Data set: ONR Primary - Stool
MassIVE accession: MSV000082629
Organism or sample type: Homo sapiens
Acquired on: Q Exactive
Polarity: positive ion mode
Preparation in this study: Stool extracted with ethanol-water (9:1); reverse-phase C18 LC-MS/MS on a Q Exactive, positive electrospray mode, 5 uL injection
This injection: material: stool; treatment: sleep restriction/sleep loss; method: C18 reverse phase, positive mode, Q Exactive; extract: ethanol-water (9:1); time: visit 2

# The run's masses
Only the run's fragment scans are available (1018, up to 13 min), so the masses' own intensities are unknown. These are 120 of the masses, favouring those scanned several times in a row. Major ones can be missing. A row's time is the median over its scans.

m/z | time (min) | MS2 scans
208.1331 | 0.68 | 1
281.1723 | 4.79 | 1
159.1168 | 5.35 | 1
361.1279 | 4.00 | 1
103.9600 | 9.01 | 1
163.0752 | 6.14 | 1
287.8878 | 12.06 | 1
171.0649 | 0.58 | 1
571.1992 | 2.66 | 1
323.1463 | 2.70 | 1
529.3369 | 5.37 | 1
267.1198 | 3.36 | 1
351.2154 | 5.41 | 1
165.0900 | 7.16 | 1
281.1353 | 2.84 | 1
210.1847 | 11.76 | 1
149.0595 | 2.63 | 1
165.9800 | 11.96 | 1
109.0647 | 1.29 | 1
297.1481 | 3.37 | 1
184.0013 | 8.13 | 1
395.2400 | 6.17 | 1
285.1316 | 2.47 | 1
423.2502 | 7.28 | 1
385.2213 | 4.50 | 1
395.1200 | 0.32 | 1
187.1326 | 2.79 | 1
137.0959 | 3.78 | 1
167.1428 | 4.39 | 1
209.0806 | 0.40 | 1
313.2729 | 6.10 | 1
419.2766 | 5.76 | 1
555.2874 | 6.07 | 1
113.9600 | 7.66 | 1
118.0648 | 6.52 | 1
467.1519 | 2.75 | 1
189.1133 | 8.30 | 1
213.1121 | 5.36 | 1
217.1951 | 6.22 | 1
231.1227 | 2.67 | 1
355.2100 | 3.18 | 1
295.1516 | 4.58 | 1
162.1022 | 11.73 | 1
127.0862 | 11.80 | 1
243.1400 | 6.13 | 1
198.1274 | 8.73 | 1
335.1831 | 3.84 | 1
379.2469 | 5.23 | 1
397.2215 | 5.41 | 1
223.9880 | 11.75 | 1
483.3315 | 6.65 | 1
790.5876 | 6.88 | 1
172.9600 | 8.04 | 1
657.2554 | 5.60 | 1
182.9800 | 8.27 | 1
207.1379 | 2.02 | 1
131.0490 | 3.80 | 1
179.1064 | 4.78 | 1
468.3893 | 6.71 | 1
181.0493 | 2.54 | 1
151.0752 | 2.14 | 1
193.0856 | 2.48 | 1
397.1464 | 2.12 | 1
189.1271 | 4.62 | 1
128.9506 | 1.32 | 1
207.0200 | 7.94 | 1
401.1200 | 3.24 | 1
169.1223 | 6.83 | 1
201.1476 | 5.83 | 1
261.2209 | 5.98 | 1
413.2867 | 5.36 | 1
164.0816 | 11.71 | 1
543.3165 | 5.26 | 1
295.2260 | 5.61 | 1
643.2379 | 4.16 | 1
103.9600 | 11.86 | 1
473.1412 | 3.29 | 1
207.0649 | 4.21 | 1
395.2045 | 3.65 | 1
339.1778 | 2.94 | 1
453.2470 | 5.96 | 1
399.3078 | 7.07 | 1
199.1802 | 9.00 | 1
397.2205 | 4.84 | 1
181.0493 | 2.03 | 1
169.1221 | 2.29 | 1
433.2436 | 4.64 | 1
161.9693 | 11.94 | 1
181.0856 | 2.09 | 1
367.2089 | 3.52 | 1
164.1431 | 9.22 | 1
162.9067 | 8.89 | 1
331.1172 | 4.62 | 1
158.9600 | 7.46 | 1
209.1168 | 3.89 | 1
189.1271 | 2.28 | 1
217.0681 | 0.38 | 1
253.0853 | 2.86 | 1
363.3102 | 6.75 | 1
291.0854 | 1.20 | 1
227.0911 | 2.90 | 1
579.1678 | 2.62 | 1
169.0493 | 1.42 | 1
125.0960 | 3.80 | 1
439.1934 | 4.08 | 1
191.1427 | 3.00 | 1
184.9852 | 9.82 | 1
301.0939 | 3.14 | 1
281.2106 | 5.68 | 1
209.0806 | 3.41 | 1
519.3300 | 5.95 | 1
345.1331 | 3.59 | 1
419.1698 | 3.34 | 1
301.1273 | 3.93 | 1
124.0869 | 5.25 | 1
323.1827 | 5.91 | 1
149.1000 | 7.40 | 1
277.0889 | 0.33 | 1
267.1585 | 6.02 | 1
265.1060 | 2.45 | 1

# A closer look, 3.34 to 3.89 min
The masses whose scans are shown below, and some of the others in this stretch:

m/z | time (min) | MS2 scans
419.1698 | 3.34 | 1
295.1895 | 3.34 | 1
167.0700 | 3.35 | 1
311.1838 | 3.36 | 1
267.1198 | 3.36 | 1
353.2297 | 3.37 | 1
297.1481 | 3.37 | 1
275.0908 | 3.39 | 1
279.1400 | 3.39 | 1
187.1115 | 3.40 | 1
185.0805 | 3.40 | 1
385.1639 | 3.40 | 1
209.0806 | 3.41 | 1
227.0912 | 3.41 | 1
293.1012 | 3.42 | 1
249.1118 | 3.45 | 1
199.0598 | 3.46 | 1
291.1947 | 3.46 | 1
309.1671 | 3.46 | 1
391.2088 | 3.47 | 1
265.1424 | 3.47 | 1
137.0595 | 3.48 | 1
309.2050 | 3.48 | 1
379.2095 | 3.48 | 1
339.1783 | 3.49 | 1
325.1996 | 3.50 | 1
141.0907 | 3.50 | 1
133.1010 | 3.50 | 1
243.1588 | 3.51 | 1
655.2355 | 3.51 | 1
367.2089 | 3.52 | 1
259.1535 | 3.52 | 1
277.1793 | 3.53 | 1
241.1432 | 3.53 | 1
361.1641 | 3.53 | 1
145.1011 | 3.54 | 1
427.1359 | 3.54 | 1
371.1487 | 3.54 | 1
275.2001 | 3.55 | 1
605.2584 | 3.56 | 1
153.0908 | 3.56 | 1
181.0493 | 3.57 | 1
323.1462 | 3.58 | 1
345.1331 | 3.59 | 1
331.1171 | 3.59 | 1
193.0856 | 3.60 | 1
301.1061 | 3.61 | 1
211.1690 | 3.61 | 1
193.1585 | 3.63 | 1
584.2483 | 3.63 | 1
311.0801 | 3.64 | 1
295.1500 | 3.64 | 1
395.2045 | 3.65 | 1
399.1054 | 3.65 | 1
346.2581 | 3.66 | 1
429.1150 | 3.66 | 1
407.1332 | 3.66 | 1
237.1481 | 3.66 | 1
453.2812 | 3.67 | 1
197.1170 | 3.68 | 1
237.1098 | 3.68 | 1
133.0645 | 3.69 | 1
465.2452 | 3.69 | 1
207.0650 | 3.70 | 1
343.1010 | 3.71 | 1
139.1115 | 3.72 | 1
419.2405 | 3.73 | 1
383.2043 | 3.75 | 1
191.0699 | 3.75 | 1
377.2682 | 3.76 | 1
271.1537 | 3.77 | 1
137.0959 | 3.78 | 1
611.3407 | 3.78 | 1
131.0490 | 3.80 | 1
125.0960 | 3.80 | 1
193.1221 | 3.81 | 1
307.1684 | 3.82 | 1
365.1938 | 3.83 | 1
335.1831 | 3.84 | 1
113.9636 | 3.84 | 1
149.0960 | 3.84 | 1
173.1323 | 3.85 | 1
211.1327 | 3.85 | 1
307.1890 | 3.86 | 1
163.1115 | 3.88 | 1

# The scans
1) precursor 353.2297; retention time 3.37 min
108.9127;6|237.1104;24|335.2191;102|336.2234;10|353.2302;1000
Neutral losses: H2O to 335.2191. Best ion formula, uncertain: C18H34NaO5+. Estimated probability 0.85.

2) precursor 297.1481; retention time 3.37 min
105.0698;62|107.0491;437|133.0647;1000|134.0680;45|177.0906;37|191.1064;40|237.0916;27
Assigned ions: 133.0647 C9H9O+, 107.0491 C7H7O+, 105.0698 C8H9+. The ion is C19H21O3+. Estimated probability 1.00.

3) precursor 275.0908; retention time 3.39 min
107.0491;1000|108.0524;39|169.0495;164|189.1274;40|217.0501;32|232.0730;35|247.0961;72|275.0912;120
The ion is C15H15O5+. Estimated probability 1.00. Likely class: Linear 1,3-diarylpropanoids.

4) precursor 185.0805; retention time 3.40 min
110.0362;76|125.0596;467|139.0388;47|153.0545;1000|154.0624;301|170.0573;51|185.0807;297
Assigned ions: 153.0545 C8H9O3+, 139.0388 C7H7O3+, 125.0596 C7H9O2+. Neutral formula C9H12O4 ([M+H]+); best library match 3,4,5-Trimethoxyphenol, SMILES COc1cc(O)cc(OC)c1OC. Class: Benzenoids > Phenols.

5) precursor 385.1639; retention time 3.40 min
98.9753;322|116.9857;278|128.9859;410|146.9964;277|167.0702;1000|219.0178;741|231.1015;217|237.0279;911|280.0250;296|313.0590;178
Peaks explained: 231.1015 C14H15O3+, 167.0702 C9H11O3+. Best ion formula, uncertain: C22H25O6+. Much of the strong signal is not assigned to this ion.

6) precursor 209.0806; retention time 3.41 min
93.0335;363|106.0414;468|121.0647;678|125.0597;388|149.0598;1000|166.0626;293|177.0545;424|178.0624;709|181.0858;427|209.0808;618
The ion is C11H13O4+. Estimated probability 1.00.

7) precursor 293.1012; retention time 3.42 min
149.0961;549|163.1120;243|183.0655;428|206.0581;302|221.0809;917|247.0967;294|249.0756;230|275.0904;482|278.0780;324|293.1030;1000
Peaks explained: 275.0904 C15H15O5+, 221.0809 C12H13O4+, 149.0961 C10H13O+. The ion is C15H17O6+. Estimated probability 0.96.

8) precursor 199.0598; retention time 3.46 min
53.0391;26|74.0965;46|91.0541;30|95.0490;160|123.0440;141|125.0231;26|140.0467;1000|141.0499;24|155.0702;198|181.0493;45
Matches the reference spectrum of Syringic acid. Formula C9H10O5, ion [M+H]+, structure COc1cc(C(=O)O)cc(OC)c1O. Class: Benzenoids / Benzene and substituted derivatives.

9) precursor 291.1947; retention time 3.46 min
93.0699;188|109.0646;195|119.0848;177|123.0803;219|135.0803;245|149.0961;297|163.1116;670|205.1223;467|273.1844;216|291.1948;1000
The ion is C18H27O3+. Estimated probability 1.00.

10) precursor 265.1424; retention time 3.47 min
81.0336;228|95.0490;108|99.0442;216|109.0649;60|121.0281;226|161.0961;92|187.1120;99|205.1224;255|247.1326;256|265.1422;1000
The ion is C15H21O4+. Estimated probability 0.99.

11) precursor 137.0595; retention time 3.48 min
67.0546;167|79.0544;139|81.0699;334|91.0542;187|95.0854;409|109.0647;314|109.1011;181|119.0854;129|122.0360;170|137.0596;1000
Neutral losses: CO to 109.0647, CH2O2 to 91.0542. The ion is C8H9O2+. Estimated probability 1.00.

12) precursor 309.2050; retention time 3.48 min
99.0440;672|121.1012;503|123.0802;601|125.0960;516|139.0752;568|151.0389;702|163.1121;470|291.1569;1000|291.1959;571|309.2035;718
Neutral losses: H2O to 291.1959. Best ion formula, uncertain: C18H29O4+. Estimated probability 0.87.

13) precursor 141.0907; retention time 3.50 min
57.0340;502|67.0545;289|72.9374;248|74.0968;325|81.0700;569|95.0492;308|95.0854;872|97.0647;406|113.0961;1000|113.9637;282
Assigned ions: 113.0961 C7H13O+, 95.0854 C7H11+. The ion is C8H13O2+. Estimated probability 0.99.

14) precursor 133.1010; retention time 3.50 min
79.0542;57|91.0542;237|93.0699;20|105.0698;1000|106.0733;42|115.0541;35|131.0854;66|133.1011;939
The ion is C10H13+. Estimated probability 1.00.

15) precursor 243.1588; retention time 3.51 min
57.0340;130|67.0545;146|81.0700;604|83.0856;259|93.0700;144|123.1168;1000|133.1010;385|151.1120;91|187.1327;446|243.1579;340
Fragment formulas: 187.1327 C10H19O3+, 123.1168 C9H15+, 81.0700 C6H9+. Likely formula C13H22O4 ([M+H]+, ion C13H23O4+). Estimated probability 0.96.

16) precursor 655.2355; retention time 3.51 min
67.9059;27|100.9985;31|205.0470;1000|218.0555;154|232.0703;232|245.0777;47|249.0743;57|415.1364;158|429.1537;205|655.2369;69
Likely formula C32H40O13 ([M+Na]+, ion C32H40NaO13+). Estimated probability 0.98.
Ranked candidates for C32H40O13 [M+Na]+:
COc1cc(C(O)C(CO)Oc2c(OC)cc(C(O)C(CO)Oc3c(OC)cc(C=CCO)cc3OC)cc2OC)ccc1O (in silico) 0.08
COc1cc(C(O)C(CO)Oc2c(OC)cc(C=CCO)cc2OC)ccc1OC(CO)C(O)c1cc(OC)c(O)c(OC)c1 (in silico) 0.03
something else 0.89

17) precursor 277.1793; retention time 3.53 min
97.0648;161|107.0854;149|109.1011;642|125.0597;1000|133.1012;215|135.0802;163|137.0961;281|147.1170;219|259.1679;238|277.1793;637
The ion is C17H25O3+. Estimated probability 1.00.

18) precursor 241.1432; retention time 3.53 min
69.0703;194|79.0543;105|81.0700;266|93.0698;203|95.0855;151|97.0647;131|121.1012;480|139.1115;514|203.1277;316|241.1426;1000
The ion is C13H21O4+. Estimated probability 0.99.

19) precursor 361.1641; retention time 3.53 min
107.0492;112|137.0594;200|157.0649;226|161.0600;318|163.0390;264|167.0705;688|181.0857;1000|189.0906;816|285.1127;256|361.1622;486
The ion is C20H25O6+. Estimated probability 1.00.

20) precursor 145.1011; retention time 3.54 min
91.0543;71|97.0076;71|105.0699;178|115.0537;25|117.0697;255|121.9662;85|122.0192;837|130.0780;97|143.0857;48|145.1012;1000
Neutral losses: C2H4 to 117.0697. The ion is C11H13+.

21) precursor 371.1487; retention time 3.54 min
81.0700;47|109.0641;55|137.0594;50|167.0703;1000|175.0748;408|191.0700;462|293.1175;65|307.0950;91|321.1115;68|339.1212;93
The ion is C21H23O6+. Estimated probability 0.98.

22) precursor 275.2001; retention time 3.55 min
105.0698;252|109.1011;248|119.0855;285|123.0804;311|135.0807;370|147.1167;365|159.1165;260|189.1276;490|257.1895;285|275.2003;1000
The ion is C18H27O2+. Estimated probability 1.00.

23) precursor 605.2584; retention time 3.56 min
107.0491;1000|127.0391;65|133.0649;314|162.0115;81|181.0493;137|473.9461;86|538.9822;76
Fragments: 181.0493 C9H9O4+, 133.0649 C9H9O+, 127.0391 C6H7O3+, 107.0491 C7H7O+. Best ion formula, uncertain: C31H41O12+. Estimated probability 0.68.

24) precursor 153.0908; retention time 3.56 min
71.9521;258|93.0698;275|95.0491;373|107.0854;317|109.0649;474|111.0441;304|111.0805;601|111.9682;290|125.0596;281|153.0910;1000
The ion is C9H13O2+. Estimated probability 1.00.

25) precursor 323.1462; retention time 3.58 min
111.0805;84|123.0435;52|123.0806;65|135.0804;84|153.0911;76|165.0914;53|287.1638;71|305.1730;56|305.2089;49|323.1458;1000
The ion is C15H24NaO6+. This ion alone may not settle the call. Estimated probability 0.93.

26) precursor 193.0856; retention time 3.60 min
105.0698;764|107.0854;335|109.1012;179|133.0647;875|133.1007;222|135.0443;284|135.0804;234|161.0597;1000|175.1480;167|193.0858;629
The ion is C11H13O3+. Estimated probability 1.00.

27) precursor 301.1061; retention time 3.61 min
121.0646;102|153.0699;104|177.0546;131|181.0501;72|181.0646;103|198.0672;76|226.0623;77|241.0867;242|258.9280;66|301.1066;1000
Peaks explained: 241.0867 C15H13O3+, 181.0646 C13H9O+, 181.0501 C9H9O4+, 177.0546 C10H9O3+, 153.0699 C12H9+, 121.0646 C8H9O+. The ion is C17H17O5+. Estimated probability 0.91.
Ranked candidates for C17H16O5 [M+H]+:
COc1cc(C=Cc2cc(C=O)c(O)c(OC)c2)ccc1O 0.13
something else 0.87

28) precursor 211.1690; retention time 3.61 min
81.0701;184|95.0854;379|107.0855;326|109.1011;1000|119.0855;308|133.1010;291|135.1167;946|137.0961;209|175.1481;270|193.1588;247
Fragments: 135.1167 C10H15+, 109.1011 C8H13+, 107.0855 C8H11+, 95.0854 C7H11+. The ion is C13H23O2+. Estimated probability 1.00.

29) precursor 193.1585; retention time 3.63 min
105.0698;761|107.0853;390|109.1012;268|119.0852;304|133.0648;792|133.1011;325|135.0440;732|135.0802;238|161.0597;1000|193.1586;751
The ion is C13H21O+. Estimated probability 1.00.

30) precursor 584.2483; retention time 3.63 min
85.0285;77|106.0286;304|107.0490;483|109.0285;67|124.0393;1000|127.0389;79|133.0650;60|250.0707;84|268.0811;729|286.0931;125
The ion is C31H38NO10+. Estimated probability 0.98.

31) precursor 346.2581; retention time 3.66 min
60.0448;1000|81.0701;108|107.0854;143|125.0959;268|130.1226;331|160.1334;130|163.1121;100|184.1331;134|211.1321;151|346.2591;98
Assigned product ions: 184.1331 C10H18NO2+, 160.1334 C8H18NO2+, 130.1226 C7H16NO+, 125.0959 C8H13O+, 107.0854 C8H11+, 60.0448 C2H6NO+. Likely formula C18H35NO5 ([M+H]+, ion C18H36NO5+). Estimated probability 0.79.

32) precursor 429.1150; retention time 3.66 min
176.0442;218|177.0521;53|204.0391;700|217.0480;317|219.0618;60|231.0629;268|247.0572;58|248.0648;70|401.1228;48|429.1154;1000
Likely formula C20H22O9 ([M+Na]+, ion C20H22NaO9+). Estimated probability 0.98.
Ranked candidates for C20H22O9 [M+Na]+:
COc1cc(C(=O)C(CO)Oc2c(OC)cc(C=O)cc2OC)cc(OC)c1O (in silico) 0.15
something else 0.85

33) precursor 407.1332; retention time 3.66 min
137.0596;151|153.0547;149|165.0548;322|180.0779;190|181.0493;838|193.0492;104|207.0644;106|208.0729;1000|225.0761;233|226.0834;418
Comes out with scan 32, and together they fit one molecule, C20H22O9, as [M+Na]+ there and [M+H]+ here. So this ion is probably C20H23O9+.
Ranked candidates for C20H22O9 [M+H]+:
COc1cc(C(=O)C(CO)Oc2c(OC)cc(C=O)cc2OC)cc(OC)c1O (in silico) 0.13
something else 0.87

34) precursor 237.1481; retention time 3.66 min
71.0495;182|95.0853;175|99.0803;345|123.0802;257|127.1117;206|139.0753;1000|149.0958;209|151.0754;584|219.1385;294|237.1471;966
The ion is C14H21O3+. Estimated probability 1.00.

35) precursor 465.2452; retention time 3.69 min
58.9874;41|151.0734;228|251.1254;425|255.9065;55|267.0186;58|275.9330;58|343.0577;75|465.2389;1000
Formula candidates: C23H38NaO8+, score 0.18. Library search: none.

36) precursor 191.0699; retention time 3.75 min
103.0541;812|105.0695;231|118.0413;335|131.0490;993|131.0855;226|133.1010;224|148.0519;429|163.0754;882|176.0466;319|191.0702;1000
Assigned ions: 163.0754 C10H11O2+, 131.0490 C9H7O+. The ion is C11H11O3+. Estimated probability 1.00.

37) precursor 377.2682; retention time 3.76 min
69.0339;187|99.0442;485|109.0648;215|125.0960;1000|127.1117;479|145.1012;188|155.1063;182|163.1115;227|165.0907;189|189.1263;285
The ion is C23H37O4+. A better scan would help confirm this. Estimated probability 0.98.

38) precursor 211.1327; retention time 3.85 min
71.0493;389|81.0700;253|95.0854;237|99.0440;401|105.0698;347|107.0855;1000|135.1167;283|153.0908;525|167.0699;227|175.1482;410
Fragment formulas: 153.0908 C9H13O2+, 107.0855 C8H11+, 99.0440 C5H7O2+, 71.0493 C4H7O+. Likely formula C12H18O3 ([M+H]+, ion C12H19O3+). Estimated probability 0.72.

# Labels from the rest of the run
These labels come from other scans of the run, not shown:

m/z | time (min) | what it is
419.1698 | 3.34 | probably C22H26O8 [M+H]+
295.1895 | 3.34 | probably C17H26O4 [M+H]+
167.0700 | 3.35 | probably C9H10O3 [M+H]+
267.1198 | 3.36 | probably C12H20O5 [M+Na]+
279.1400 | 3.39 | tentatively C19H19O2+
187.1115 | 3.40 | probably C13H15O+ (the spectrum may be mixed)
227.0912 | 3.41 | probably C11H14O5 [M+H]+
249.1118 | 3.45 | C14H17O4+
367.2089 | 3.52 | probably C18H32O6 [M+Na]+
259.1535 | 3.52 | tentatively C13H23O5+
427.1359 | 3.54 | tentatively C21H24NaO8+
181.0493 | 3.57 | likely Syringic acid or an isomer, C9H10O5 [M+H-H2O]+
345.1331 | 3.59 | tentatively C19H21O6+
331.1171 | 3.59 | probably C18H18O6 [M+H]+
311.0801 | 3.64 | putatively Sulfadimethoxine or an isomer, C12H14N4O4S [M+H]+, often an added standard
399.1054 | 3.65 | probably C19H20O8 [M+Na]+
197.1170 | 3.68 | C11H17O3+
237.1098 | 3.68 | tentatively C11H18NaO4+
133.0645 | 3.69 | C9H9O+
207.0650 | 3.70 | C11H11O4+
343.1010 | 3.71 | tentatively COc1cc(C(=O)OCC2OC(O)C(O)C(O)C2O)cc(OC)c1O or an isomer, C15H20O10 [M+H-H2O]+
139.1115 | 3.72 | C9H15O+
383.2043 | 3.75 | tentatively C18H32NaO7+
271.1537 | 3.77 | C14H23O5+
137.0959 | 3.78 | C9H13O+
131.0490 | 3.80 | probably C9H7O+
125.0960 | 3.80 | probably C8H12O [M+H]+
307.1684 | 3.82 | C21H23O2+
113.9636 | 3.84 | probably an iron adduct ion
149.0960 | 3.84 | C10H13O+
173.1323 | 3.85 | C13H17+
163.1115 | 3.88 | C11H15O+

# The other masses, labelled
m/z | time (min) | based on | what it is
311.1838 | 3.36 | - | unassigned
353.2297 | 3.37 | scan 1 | tentatively C18H34NaO5+
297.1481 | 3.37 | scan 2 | C19H21O3+
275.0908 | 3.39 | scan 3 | C15H15O5+
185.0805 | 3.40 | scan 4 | putatively 3,4,5-Trimethoxyphenol, C9H12O4 [M+H]+
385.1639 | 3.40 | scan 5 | tentatively C22H25O6+ (the spectrum may be mixed)
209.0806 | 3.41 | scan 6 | C11H13O4+
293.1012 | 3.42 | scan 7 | C15H17O6+
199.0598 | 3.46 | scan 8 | putatively Syringic acid, C9H10O5 [M+H]+
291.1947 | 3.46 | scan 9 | C18H27O3+
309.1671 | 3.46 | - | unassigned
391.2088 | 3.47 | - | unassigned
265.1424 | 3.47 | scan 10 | C15H21O4+
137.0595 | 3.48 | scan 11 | C8H9O2+
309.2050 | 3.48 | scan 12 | tentatively C18H29O4+
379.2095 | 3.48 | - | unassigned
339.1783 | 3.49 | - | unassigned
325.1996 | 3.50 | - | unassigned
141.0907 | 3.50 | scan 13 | C8H13O2+
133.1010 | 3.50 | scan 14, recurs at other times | C10H13+ (perhaps background, or a peak's tail)
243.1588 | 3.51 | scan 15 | probably C13H22O4 [M+H]+
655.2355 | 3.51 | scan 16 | probably C32H40O13 [M+Na]+
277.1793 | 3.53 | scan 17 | C17H25O3+
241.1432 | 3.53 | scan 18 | C13H21O4+
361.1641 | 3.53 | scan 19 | C20H25O6+
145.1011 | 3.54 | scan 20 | probably C11H13+
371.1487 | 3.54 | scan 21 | C21H23O6+
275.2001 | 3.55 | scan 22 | C18H27O2+
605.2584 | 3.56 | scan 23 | tentatively C31H41O12+
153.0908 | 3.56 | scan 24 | C9H13O2+
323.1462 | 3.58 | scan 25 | probably C15H24NaO6+
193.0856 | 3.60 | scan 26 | C11H13O3+
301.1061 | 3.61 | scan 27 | C17H17O5+
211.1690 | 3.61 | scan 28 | C13H23O2+
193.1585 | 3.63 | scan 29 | C13H21O+
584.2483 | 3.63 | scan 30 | C31H38NO10+
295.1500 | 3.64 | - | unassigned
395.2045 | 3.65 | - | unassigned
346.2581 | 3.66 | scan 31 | probably C18H35NO5 [M+H]+
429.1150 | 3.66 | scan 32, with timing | probably [M+Na]+ of the molecule that gives 407.1332 (C20H22O9)
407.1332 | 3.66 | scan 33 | probably C20H22O9 [M+H]+
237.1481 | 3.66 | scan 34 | C14H21O3+
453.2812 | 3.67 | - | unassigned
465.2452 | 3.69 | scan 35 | unassigned
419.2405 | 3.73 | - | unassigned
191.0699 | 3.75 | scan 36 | C11H11O3+
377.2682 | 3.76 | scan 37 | probably C23H37O4+
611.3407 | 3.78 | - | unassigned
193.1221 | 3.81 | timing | probably [M+H-H2O]+ of the molecule that gives 211.1327 (C12H18O3)
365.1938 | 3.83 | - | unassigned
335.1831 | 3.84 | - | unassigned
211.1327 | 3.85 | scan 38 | probably C12H18O3 [M+H]+
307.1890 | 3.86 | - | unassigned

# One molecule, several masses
- At 3.66 min, 2 masses probably come from one molecule, C20H22O9: 407.1332 [M+H]+ and 429.1150 [M+Na]+.
- At 3.85 min, 2 masses probably come from one molecule, C12H18O3: 211.1327 [M+H]+ and 193.1221 [M+H-H2O]+.